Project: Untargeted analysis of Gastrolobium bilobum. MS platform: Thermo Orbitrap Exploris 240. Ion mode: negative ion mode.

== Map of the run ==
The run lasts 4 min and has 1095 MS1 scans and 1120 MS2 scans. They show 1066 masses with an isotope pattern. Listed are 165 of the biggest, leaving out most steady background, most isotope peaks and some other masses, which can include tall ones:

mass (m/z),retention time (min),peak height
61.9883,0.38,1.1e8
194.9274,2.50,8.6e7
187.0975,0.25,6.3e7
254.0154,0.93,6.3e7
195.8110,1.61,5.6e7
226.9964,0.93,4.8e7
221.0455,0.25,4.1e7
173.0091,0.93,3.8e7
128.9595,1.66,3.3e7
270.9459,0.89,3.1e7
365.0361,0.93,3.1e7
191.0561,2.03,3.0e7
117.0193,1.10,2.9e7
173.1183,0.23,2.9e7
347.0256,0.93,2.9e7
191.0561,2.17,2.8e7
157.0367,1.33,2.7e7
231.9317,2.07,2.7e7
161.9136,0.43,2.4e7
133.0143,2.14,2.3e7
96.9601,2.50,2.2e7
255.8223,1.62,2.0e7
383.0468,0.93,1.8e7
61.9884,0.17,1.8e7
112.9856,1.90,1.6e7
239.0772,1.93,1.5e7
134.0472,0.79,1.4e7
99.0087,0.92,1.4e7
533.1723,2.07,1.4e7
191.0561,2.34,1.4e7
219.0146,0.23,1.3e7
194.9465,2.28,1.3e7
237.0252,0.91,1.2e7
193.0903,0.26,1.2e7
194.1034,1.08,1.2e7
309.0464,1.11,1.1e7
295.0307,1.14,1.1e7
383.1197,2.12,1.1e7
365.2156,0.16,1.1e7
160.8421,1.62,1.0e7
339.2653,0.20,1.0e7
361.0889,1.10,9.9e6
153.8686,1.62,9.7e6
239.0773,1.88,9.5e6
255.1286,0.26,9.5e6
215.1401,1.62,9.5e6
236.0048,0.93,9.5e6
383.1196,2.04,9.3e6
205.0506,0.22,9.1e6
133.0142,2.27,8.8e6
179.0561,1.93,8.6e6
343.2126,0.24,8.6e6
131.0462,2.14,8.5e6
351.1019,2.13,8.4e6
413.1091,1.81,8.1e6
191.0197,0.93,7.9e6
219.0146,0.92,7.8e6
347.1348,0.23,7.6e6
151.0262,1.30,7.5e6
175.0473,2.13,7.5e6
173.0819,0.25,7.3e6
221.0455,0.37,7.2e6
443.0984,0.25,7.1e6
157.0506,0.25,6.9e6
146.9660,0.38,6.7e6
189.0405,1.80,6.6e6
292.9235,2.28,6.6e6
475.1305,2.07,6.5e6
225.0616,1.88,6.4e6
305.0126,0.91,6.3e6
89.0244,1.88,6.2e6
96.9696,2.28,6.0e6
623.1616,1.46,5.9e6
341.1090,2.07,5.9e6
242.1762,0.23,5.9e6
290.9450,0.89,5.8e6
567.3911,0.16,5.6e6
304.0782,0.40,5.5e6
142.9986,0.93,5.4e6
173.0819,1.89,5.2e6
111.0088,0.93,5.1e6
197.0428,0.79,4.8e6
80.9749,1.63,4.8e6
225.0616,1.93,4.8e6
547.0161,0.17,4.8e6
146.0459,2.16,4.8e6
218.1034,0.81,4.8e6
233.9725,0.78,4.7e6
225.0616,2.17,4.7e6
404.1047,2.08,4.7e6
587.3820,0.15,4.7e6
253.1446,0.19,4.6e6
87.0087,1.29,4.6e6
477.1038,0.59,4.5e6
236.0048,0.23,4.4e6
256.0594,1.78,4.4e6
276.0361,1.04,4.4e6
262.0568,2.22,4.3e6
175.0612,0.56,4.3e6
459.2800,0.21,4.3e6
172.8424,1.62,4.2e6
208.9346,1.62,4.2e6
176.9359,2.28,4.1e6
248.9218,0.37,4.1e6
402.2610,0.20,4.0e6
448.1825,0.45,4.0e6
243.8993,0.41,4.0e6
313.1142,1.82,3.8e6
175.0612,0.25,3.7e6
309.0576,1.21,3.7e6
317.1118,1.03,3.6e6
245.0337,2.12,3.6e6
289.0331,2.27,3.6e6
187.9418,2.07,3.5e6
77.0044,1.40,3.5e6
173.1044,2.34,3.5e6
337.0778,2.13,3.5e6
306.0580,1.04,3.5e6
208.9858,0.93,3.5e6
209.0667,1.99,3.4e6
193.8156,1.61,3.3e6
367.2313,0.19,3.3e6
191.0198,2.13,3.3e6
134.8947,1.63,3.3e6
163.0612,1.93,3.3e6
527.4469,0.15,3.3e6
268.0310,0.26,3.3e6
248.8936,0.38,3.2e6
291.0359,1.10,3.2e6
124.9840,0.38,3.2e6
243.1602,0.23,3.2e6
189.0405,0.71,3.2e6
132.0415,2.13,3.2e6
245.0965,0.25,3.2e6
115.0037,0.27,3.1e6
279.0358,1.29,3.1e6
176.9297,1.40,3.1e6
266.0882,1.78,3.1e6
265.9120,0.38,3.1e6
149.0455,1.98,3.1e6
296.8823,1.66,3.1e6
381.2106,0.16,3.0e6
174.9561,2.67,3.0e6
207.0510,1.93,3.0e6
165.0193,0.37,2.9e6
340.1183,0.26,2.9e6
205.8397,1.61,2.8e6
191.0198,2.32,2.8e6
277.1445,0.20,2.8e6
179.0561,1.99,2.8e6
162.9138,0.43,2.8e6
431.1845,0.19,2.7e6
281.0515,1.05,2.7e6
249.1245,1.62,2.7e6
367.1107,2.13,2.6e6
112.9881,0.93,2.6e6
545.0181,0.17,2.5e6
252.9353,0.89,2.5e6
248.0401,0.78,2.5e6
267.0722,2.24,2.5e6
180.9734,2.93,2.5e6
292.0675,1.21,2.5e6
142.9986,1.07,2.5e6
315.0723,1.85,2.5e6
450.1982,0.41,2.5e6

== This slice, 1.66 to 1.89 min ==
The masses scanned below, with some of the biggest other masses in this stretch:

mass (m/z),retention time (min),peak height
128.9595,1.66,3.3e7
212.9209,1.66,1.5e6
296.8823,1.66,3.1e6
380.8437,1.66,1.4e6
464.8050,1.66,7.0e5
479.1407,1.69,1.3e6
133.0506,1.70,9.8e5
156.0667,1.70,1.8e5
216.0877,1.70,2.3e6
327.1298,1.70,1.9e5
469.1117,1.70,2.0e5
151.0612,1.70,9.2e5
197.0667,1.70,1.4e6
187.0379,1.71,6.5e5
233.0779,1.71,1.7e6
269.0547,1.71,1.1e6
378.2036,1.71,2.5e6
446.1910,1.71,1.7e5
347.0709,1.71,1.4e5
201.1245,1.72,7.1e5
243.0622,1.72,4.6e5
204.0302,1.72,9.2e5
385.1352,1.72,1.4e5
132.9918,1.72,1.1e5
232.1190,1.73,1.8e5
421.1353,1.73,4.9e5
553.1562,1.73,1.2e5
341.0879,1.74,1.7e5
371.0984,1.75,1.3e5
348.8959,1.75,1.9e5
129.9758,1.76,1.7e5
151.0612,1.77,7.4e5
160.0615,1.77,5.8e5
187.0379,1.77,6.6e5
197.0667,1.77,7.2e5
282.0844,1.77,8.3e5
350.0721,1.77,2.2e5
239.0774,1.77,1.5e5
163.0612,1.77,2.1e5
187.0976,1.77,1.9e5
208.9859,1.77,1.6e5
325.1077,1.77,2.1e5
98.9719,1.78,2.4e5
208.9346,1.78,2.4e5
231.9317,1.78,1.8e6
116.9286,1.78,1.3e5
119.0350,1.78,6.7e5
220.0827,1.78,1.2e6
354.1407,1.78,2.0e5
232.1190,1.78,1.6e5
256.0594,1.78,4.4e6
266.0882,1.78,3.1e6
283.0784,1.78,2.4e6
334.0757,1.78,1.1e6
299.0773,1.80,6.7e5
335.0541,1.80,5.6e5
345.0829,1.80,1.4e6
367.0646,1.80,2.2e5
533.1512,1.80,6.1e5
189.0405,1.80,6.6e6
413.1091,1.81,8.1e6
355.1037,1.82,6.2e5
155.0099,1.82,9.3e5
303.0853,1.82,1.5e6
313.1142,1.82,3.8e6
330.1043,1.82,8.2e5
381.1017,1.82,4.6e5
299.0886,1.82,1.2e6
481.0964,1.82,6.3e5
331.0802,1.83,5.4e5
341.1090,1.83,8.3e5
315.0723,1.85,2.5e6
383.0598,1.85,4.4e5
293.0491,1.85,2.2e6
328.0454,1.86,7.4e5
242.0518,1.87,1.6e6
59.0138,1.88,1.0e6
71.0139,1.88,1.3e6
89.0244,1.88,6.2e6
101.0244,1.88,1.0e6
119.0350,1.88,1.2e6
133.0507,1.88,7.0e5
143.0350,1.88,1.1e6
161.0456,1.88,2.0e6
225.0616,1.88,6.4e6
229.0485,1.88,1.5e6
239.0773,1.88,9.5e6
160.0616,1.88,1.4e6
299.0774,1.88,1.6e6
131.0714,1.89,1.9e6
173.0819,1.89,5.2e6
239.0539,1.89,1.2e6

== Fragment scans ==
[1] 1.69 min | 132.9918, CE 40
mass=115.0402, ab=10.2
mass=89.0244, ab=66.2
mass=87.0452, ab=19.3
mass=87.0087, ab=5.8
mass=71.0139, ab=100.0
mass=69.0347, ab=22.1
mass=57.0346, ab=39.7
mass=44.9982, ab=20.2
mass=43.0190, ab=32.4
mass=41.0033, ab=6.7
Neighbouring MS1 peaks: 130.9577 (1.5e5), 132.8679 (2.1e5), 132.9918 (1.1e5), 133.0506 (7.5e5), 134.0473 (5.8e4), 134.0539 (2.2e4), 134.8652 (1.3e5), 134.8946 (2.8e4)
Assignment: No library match. No confident formula. By mass alone: 71.0139 C3H3O2-, 41.0033 C2HO-. The spectrum may be mixed.

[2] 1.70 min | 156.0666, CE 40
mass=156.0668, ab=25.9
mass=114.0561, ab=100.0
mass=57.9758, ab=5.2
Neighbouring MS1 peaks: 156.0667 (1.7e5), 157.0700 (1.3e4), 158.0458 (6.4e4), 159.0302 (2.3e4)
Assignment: C7H10NO3-; most likely C7H11NO3 as [M-H]-. No structure assigned.
Peaks: 156.0668 C7H10NO3- precursor; 114.0561 C5H8NO2- (C2H2O lost)
Possible structures for C7H11NO3 [M-H]- (probability): N-acetylproline, CC(=O)N1CCCC1C(=O)O (49%); other (51%)

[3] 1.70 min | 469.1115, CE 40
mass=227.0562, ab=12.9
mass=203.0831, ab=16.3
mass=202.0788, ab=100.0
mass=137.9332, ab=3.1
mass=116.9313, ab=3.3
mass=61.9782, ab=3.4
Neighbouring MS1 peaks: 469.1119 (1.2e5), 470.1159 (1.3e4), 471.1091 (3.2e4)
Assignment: [M+Cl]- of C18H26O12; a weak lead is COc1cc(OC2OC(COC3OCC(O)(CO)C3O)C(O)C(O)C2O)ccc1O or something close to it. A better scan would help confirm this.
Peaks: 227.0562 C10H11O6-
Possible structures for C18H26O12 [M+Cl]- (probability): COc1cc(OC2OC(COC3OCC(O)(CO)C3O)C(O)C(O)C2O)ccc1O (12%); COc1cc(OC2OC(COC3OCC(O)C(O)C3O)C(O)C(O)C2O)ccc1O (7%); COc1cc(O)cc(OC2OC(COC3OCC(O)(CO)C3O)C(O)C(O)C2O)c1 (3%); other (78%)

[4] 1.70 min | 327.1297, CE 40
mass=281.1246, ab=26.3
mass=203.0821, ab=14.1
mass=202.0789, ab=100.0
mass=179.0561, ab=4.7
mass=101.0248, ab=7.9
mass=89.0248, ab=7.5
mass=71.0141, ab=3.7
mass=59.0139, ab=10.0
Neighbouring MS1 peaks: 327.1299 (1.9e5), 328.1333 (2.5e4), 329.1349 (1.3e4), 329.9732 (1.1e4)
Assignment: Best ion formula, uncertain: C12H23O10-. Some main peaks are unassigned, so the spectrum may be mixed.

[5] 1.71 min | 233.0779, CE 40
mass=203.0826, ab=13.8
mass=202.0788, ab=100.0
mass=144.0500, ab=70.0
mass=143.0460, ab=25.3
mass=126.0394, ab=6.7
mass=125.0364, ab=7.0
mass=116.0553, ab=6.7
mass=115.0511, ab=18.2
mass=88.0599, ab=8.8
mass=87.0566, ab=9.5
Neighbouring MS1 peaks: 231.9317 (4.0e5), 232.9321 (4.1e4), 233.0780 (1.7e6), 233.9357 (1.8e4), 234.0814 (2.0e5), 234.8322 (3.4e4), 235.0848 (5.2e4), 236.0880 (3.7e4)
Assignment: Composition C8H13N2O6-; not identified further. A better scan would help confirm this. Some main peaks are unassigned, so the spectrum may be mixed.

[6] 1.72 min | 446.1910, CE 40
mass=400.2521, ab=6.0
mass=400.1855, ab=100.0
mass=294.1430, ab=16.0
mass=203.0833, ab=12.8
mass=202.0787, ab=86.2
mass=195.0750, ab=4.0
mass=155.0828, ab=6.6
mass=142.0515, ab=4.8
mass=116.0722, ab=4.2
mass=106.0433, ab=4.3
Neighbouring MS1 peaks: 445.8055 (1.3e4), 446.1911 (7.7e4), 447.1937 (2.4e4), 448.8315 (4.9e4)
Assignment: Best ion formula, uncertain: C20H29N3NaO7-. Another ion of the same compound would help confirm this.
Peaks: 400.1855 C19H27N3NaO5- (CH2O2 lost); 294.1430 C12H21N3NaO4- (C8H8O3 lost); 195.0750 C7H12N2NaO3-; 155.0828 C7H11N2O2-; 142.0515 C6H8NO3-; 116.0722 C5H10NO2-

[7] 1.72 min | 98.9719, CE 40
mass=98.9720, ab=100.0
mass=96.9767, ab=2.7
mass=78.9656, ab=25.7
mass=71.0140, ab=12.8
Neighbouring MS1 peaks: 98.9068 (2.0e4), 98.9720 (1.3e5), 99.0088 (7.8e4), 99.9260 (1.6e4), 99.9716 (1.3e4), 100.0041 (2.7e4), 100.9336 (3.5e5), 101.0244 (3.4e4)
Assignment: Reads as inorganic or metal-containing ion. A better scan would help confirm this.

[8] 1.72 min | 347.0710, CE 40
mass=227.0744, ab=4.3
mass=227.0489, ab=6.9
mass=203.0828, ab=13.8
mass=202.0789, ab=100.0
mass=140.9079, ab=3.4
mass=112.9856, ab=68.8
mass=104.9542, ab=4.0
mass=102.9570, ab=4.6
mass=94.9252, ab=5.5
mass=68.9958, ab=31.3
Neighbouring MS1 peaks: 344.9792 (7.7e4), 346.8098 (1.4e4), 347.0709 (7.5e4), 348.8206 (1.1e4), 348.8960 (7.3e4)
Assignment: Elutes with scan 5, and together they fit one molecule, C8H14N2O6, as [M-H]- there and [M+CF3COO]- here. So this ion is probably C10H14F3N2O8-.

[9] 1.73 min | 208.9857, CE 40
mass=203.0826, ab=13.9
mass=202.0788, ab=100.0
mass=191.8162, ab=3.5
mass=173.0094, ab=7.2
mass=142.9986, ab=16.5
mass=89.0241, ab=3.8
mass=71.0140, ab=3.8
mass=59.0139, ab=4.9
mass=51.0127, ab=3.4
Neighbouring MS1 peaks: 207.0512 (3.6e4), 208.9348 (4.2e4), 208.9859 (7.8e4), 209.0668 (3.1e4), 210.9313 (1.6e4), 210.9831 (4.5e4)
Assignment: Best ion formula, uncertain: C6H6ClO6-. Some main peaks are unassigned, so the spectrum may be mixed.

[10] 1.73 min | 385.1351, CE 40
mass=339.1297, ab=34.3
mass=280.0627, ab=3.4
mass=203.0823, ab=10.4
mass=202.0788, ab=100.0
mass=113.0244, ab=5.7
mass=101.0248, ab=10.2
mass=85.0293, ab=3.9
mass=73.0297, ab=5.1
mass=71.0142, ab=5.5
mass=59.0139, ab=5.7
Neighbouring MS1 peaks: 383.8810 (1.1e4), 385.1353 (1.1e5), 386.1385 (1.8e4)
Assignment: Composition C14H25O12-; not identified further. Some main peaks are unassigned, so the spectrum may be mixed.

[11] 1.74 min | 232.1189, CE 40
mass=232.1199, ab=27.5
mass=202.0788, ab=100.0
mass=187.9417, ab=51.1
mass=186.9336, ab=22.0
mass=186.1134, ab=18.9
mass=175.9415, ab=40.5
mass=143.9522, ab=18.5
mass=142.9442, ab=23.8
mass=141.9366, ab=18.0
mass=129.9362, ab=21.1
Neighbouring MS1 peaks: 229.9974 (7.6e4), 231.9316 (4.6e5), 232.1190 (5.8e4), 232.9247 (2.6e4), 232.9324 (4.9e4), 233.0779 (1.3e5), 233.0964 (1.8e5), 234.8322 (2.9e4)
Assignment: Best ion formula, uncertain: C10H18NO5-. This spectrum alone may not be enough to confirm it. Some main peaks are unassigned, so the spectrum may be mixed. The spectrum may be mixed.

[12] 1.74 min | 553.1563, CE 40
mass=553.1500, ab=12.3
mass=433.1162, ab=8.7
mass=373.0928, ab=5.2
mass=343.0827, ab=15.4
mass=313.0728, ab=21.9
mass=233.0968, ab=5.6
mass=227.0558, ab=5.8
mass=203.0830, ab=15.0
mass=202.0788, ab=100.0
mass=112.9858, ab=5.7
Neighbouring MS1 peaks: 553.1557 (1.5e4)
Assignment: Tentatively O=C(c1ccccc1)c1c(O)c(C2OC(CO)C(O)C(O)C2O)c(O)c(C2OC(CO)C(O)C(O)C2O)c1O (C25H30O14, [M-H]-).
Peaks: 553.1500 C25H29O14- precursor; 373.0928 C19H17O8- (C6H12O6 lost); 343.0827 C18H15O7-; 233.0968 C17H13O-; 227.0558 C10H11O6-
Possible structures for C25H30O14 [M-H]- (probability): O=C(c1ccccc1)c1c(O)c(C2OC(CO)C(O)C(O)C2O)c(O)c(C2OC(CO)C(O)C(O)C2O)c1O (63%); other (37%)

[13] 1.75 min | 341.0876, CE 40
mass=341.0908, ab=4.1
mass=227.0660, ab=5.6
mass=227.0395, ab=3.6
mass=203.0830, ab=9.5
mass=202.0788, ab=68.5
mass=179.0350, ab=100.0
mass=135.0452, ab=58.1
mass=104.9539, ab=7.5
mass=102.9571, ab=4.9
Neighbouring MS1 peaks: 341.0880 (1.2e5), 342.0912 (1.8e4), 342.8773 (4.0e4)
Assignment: [M-H]- of C15H18O9; a weak lead is Caffeic acid 3-glucoside, O=C(O)C=Cc1ccc(O)c(OC2OC(CO)C(O)C(O)C2O)c1 or something close to it.
Peaks: 341.0908 C15H17O9- precursor; 179.0350 C9H7O4- (C6H10O5 lost); 135.0452 C8H7O2-
Possible structures for C15H18O9 [M-H]- (probability): Caffeic acid 3-glucoside, O=C(O)C=Cc1ccc(O)c(OC2OC(CO)C(O)C(O)C2O)c1 (11%); O=C(O)C=Cc1cc(O)cc(OC2OC(CO)C(O)C(O)C2O)c1 (4%); O=C(O)C=Cc1ccc(O)cc1OC1OC(CO)C(O)C(O)C1O (3%); other (82%)

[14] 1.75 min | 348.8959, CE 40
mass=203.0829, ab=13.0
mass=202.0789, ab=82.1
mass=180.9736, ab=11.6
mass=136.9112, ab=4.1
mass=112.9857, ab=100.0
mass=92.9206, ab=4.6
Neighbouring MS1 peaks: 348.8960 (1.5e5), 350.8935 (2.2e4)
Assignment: Reads as inorganic or metal-containing ion.

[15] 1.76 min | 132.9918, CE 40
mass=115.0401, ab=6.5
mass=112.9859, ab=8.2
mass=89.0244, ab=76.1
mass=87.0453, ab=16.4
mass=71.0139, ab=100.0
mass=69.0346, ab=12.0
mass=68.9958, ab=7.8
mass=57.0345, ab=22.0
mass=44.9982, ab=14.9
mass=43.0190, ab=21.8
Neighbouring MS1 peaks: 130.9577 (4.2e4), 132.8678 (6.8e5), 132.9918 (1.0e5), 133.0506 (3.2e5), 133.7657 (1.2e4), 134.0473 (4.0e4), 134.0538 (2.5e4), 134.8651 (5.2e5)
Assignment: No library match. No confident formula. By mass alone: 71.0139 C3H3O2-. The spectrum may be mixed.

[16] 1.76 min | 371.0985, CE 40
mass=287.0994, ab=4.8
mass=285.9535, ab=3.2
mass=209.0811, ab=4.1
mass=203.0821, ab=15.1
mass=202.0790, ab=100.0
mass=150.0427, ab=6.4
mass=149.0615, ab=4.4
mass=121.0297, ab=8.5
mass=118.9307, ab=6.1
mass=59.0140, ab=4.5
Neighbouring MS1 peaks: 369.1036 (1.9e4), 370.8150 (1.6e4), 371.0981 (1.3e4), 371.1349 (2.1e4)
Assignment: Best ion formula, uncertain: C16H19O10-. Another ion of the same compound would help confirm this. The spectrum may be mixed.

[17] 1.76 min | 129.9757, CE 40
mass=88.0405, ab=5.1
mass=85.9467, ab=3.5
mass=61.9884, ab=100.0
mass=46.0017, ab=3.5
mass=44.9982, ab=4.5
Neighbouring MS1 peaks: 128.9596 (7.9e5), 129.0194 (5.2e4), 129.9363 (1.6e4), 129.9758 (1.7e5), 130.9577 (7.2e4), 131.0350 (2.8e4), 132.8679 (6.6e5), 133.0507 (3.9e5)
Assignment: Reads as salt cluster ion (CHNO5Na-).

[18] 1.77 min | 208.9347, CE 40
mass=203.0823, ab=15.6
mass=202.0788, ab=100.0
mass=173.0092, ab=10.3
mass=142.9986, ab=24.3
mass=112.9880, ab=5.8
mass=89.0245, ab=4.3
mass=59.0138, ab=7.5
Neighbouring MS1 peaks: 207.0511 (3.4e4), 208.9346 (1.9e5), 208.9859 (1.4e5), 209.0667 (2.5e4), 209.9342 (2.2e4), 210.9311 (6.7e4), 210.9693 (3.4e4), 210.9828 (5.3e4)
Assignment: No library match. No confident formula.

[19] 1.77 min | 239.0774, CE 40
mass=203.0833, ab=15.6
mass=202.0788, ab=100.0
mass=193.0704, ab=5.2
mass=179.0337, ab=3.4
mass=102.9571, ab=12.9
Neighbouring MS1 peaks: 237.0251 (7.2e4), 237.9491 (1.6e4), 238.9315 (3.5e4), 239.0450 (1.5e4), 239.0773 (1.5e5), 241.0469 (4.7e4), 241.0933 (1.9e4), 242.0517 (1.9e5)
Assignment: Best ion formula, uncertain: C8H15O8-. Some main peaks are unassigned, so the spectrum may be mixed.

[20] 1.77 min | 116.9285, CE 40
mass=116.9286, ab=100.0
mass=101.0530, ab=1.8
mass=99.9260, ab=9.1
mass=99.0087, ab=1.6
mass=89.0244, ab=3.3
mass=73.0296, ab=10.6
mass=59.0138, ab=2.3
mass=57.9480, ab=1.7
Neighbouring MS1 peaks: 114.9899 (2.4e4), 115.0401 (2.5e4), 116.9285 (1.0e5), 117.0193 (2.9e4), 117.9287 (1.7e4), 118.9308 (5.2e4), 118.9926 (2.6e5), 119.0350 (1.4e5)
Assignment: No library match. No confident formula.

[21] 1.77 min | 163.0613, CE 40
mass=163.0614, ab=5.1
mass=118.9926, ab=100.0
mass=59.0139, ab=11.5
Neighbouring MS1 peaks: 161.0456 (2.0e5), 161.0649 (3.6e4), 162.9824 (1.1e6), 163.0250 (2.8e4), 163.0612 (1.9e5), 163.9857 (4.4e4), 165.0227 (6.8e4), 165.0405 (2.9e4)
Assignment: Composition C6H11O5-; not identified further. Some main peaks are unassigned, so the spectrum may be mixed. The spectrum may be mixed.

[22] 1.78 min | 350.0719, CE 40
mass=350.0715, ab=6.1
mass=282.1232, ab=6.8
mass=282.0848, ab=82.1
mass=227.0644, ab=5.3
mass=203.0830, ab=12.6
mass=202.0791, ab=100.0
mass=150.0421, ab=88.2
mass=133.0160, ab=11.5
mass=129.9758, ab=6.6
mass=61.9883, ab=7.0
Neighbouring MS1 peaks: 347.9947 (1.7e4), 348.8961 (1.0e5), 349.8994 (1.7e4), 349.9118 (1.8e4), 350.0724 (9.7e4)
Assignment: Composition C11H13N5NaO7-; not identified further. Another ion of the same compound would help confirm this.
Peaks: 350.0715 C11H13N5NaO7- precursor; 282.0848 C10H12N5O5- (CHNaO2 lost); 150.0421 C5H4N5O-; 129.9758 CHNNaO5-

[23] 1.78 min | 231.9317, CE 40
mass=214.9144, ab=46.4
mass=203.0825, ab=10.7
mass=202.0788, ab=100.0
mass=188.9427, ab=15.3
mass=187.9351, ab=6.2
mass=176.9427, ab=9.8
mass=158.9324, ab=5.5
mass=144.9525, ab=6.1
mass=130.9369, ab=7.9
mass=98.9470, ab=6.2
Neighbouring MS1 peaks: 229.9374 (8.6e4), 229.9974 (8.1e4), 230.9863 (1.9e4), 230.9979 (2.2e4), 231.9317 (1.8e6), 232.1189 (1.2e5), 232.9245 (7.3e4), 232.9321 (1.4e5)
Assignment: Reads as inorganic or metal-containing ion.

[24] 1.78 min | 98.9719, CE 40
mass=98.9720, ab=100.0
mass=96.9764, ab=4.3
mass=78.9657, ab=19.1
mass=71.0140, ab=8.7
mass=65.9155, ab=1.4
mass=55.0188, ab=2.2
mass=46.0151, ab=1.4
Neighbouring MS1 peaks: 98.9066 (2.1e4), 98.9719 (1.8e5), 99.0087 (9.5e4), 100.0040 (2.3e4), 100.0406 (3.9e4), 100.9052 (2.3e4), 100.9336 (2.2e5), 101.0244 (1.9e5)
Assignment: Reads as inorganic or metal-containing ion.

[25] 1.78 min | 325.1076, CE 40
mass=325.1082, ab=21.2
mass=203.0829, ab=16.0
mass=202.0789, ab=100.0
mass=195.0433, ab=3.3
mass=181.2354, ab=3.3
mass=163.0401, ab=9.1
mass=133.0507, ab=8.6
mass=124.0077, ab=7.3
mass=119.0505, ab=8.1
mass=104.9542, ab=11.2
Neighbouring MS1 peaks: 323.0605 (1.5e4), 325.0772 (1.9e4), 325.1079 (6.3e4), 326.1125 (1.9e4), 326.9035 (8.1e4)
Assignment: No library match. Tentative formulas, best first: C19H17O5-, score 0.77. If right, neutral C19H18O5, [M-H]-. If C19H17O5-: fragments: 163.0401 C9H7O3-, 133.0507 C5H9O4-, 119.0505 C8H7O-.

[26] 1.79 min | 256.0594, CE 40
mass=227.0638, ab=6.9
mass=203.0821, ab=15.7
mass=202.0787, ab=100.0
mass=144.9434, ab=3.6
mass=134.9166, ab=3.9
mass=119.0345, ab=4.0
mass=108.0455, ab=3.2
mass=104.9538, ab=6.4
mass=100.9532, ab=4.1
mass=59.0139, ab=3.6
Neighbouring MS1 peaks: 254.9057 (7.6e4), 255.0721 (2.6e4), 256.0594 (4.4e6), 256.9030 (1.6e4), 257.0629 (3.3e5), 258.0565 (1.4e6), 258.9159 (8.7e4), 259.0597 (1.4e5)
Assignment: Composition C8H15ClNO6-; not identified further. Another ion of the same compound would help confirm this. Some main peaks are unassigned, so the spectrum may be mixed.

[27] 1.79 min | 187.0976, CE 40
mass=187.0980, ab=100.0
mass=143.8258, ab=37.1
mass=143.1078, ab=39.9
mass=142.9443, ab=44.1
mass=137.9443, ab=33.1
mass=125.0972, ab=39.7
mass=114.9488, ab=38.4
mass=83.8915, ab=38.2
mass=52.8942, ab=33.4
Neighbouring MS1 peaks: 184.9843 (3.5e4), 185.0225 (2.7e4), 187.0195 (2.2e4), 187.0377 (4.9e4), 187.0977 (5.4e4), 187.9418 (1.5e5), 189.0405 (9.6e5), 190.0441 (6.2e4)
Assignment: C9H15O4-; most likely C9H16O4 as [M-H]-. No structure assigned. Some main peaks are unassigned, so the spectrum may be mixed. The spectrum may be mixed.

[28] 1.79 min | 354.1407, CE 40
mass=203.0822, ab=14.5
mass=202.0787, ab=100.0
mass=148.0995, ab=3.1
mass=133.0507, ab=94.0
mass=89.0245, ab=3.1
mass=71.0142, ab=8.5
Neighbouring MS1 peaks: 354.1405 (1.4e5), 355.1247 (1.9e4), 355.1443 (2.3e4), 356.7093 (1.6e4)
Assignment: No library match. No confident formula. By mass alone: 133.0507 C5H9O4-, 71.0142 C3H3O2-.

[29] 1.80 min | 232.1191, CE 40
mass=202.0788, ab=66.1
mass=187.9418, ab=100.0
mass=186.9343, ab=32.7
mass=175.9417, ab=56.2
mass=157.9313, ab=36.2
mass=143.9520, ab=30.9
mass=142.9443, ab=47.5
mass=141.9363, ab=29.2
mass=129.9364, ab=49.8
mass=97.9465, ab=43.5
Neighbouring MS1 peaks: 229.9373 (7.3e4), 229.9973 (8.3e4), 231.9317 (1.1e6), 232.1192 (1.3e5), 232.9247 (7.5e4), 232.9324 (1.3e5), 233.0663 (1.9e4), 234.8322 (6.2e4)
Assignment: Best ion formula, uncertain: C10H18NO5-. This spectrum alone may not be enough to confirm it. Some main peaks are unassigned, so the spectrum may be mixed. The spectrum may be mixed.

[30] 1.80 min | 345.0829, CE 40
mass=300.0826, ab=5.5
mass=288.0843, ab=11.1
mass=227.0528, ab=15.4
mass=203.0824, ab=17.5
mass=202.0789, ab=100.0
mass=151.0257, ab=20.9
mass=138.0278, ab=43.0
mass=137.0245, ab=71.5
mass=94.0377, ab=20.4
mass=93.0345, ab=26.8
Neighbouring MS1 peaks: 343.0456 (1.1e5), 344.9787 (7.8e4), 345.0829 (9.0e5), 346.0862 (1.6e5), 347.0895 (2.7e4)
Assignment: Composition C14H17O10-; not identified further. Another ion of the same compound would help confirm this. Some main peaks are unassigned, so the spectrum may be mixed.

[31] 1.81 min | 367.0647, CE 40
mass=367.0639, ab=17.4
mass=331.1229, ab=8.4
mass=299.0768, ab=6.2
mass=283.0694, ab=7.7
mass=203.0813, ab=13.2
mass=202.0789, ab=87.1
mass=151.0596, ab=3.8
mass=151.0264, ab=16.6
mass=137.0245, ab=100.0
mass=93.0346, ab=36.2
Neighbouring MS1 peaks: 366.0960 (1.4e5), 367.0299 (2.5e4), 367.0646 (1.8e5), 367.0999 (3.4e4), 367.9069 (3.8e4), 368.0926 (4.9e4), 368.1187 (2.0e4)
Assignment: Appears at about the same time as scan 30, and together they fit one molecule, C13H16O8, as [M+HCOO]- there and [M-H+HCOONa]- here. So this ion is probably C14H16NaO10-.
Peaks: 367.0639 C14H16NaO10- precursor; 299.0768 C13H15O8- (CHNaO2 lost); 137.0245 C7H5O3-; 93.0346 C6H5O-

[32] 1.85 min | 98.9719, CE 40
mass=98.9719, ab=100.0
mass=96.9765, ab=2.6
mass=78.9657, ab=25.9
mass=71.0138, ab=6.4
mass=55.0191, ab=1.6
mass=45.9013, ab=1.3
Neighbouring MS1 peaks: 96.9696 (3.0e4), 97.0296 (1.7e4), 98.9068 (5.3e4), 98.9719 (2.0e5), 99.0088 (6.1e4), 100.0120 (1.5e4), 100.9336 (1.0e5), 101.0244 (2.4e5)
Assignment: Reads as inorganic or metal-containing ion.

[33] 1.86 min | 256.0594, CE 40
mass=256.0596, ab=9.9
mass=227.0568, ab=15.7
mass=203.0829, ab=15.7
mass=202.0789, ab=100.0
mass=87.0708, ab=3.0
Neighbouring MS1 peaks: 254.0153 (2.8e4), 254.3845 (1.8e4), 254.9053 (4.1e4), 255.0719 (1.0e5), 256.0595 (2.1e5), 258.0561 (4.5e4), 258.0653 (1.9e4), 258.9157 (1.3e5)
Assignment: Best ion formula, uncertain: C8H15ClNO6-. Another ion of the same compound would help confirm this. Some main peaks are unassigned, so the spectrum may be mixed.

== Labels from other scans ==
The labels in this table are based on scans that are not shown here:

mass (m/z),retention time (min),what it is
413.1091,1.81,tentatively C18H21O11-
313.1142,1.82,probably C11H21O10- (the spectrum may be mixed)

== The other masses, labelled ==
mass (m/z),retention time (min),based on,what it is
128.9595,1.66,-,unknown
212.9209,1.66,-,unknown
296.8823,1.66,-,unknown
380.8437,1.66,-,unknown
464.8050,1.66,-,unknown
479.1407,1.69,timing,probably [M+HCOO]- of the molecule that gives 469.1117 (C18H26O12)
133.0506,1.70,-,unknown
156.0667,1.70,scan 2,probably C7H11NO3 [M-H]-
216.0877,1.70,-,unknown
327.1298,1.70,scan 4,tentatively C12H23O10- (the spectrum may be mixed)
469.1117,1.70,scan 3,"tentatively COc1cc(OC2OC(COC3OCC(O)(CO)C3O)C(O)C(O)C2O)ccc1O or an isomer, C18H26O12 [M+Cl]-"
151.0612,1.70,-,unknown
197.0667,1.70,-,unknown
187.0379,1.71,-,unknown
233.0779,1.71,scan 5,"probably C8H13N2O6- (the spectrum may be mixed), which with 269.0547 and 347.0709 fits [M-H]- of C8H14N2O6"
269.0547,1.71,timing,probably [M+Cl]- of the molecule that gives 233.0779 (C8H14N2O6)
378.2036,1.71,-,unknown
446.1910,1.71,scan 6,tentatively C20H29N3NaO7-
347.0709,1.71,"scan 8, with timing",probably [M+CF3COO]- of the molecule that gives 233.0779 (C8H14N2O6)
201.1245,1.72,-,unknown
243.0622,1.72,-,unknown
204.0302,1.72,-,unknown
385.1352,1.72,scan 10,probably C14H25O12- (the spectrum may be mixed)
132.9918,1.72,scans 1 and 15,unknown
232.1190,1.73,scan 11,tentatively C10H18NO5- (the spectrum may be mixed)
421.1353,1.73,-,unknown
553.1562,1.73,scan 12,"tentatively O=C(c1ccccc1)c1c(O)c(C2OC(CO)C(O)C(O)C2O)c(O)c(C2OC(CO)C(O)C(O)C2O)c1O, C25H30O14 [M-H]-"
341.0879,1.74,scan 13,"tentatively Caffeic acid 3-glucoside or an isomer, C15H18O9 [M-H]-"
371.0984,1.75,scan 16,tentatively C16H19O10- (the spectrum may be mixed)
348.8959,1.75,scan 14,probably an inorganic or metal-containing ion
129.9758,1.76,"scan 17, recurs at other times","probably a salt cluster ion (perhaps background, or a peak's tail)"
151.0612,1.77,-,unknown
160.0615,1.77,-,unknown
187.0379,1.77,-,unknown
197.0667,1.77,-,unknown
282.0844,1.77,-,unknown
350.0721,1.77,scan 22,probably C11H13N5NaO7-
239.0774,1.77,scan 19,tentatively C8H15O8- (the spectrum may be mixed)
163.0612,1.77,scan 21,probably C6H11O5- (the spectrum may be mixed)
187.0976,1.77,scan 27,probably C9H16O4 [M-H]- (the spectrum may be mixed)
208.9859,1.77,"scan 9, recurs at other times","tentatively C6H6ClO6- (the spectrum may be mixed) (perhaps background, or a peak's tail)"
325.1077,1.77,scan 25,unknown
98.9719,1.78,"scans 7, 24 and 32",probably an inorganic or metal-containing ion
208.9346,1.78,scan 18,unknown
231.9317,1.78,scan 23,probably an inorganic or metal-containing ion
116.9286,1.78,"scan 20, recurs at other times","unknown (perhaps background, or a peak's tail)"
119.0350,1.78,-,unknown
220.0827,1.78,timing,probably [M-H]- of the molecule that gives 256.0594 (C8H15NO6)
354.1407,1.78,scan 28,unknown
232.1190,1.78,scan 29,tentatively C10H18NO5- (the spectrum may be mixed)
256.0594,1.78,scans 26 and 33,"probably C8H15ClNO6- (the spectrum may be mixed), which with 220.0827, 266.0882, 283.0784 and 334.0757 fits [M+Cl]- of C8H15NO6"
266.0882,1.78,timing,probably [M+HCOO]- of the molecule that gives 256.0594 (C8H15NO6)
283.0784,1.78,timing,probably [M+NO3]- of the molecule that gives 256.0594 (C8H15NO6)
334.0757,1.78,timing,probably [M+CF3COO]- of the molecule that gives 256.0594 (C8H15NO6)
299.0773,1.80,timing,probably [M-H]- of the molecule that gives 367.0646 (C13H16O8)
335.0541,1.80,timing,probably [M+Cl]- of the molecule that gives 367.0646 (C13H16O8)
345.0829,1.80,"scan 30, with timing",probably [M+HCOO]- of the molecule that gives 367.0646 (C13H16O8)
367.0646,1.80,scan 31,probably C13H16O8 [M-H+HCOONa]-
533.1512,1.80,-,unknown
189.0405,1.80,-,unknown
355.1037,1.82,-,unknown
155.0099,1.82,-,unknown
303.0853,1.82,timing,probably [M+Cl]- of the molecule that gives 313.1142 (C10H20O8)
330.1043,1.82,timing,probably [M+NO3]- of the molecule that gives 313.1142 (C10H20O8)
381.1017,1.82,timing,probably [M+HCOO+HCOONa]- of the molecule that gives 313.1142 (C10H20O8)
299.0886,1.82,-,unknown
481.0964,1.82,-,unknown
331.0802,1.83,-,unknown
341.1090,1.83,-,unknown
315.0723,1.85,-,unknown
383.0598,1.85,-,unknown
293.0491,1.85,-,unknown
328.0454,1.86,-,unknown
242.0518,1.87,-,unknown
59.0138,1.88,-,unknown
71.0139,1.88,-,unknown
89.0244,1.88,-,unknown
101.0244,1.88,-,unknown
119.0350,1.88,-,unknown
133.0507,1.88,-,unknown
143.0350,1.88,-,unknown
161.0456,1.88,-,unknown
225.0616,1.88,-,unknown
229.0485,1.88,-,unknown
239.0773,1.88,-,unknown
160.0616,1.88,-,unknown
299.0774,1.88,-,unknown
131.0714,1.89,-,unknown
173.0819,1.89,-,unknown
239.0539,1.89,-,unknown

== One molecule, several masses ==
- At 1.70 min, 2 masses probably come from one molecule, tentatively COc1cc(OC2OC(COC3OCC(O)(CO)C3O)C(O)C(O)C2O)ccc1O or an isomer (C18H26O12): 469.1117 [M+Cl]- and 479.1407 [M+HCOO]-.
- At 1.71 min, 3 masses probably come from one molecule, C8H14N2O6: 233.0779 [M-H]-, 269.0547 [M+Cl]- and 347.0709 [M+CF3COO]-.
- At 1.78 min, 5 masses probably come from one molecule, C8H15NO6: 256.0594 [M+Cl]-, 220.0827 [M-H]-, 266.0882 [M+HCOO]-, 283.0784 [M+NO3]- and 334.0757 [M+CF3COO]-.
- At 1.80 min, 4 masses probably come from one molecule, C13H16O8: 367.0646 [M-H+HCOONa]-, 299.0773 [M-H]-, 345.0829 [M+HCOO]- and 335.0541 [M+Cl]-.
- At 1.82 min, 4 masses probably come from one molecule, C10H20O8: 313.1142 [M+HCOO]-, 303.0853 [M+Cl]-, 330.1043 [M+NO3]- and 381.1017 [M+HCOO+HCOONa]-.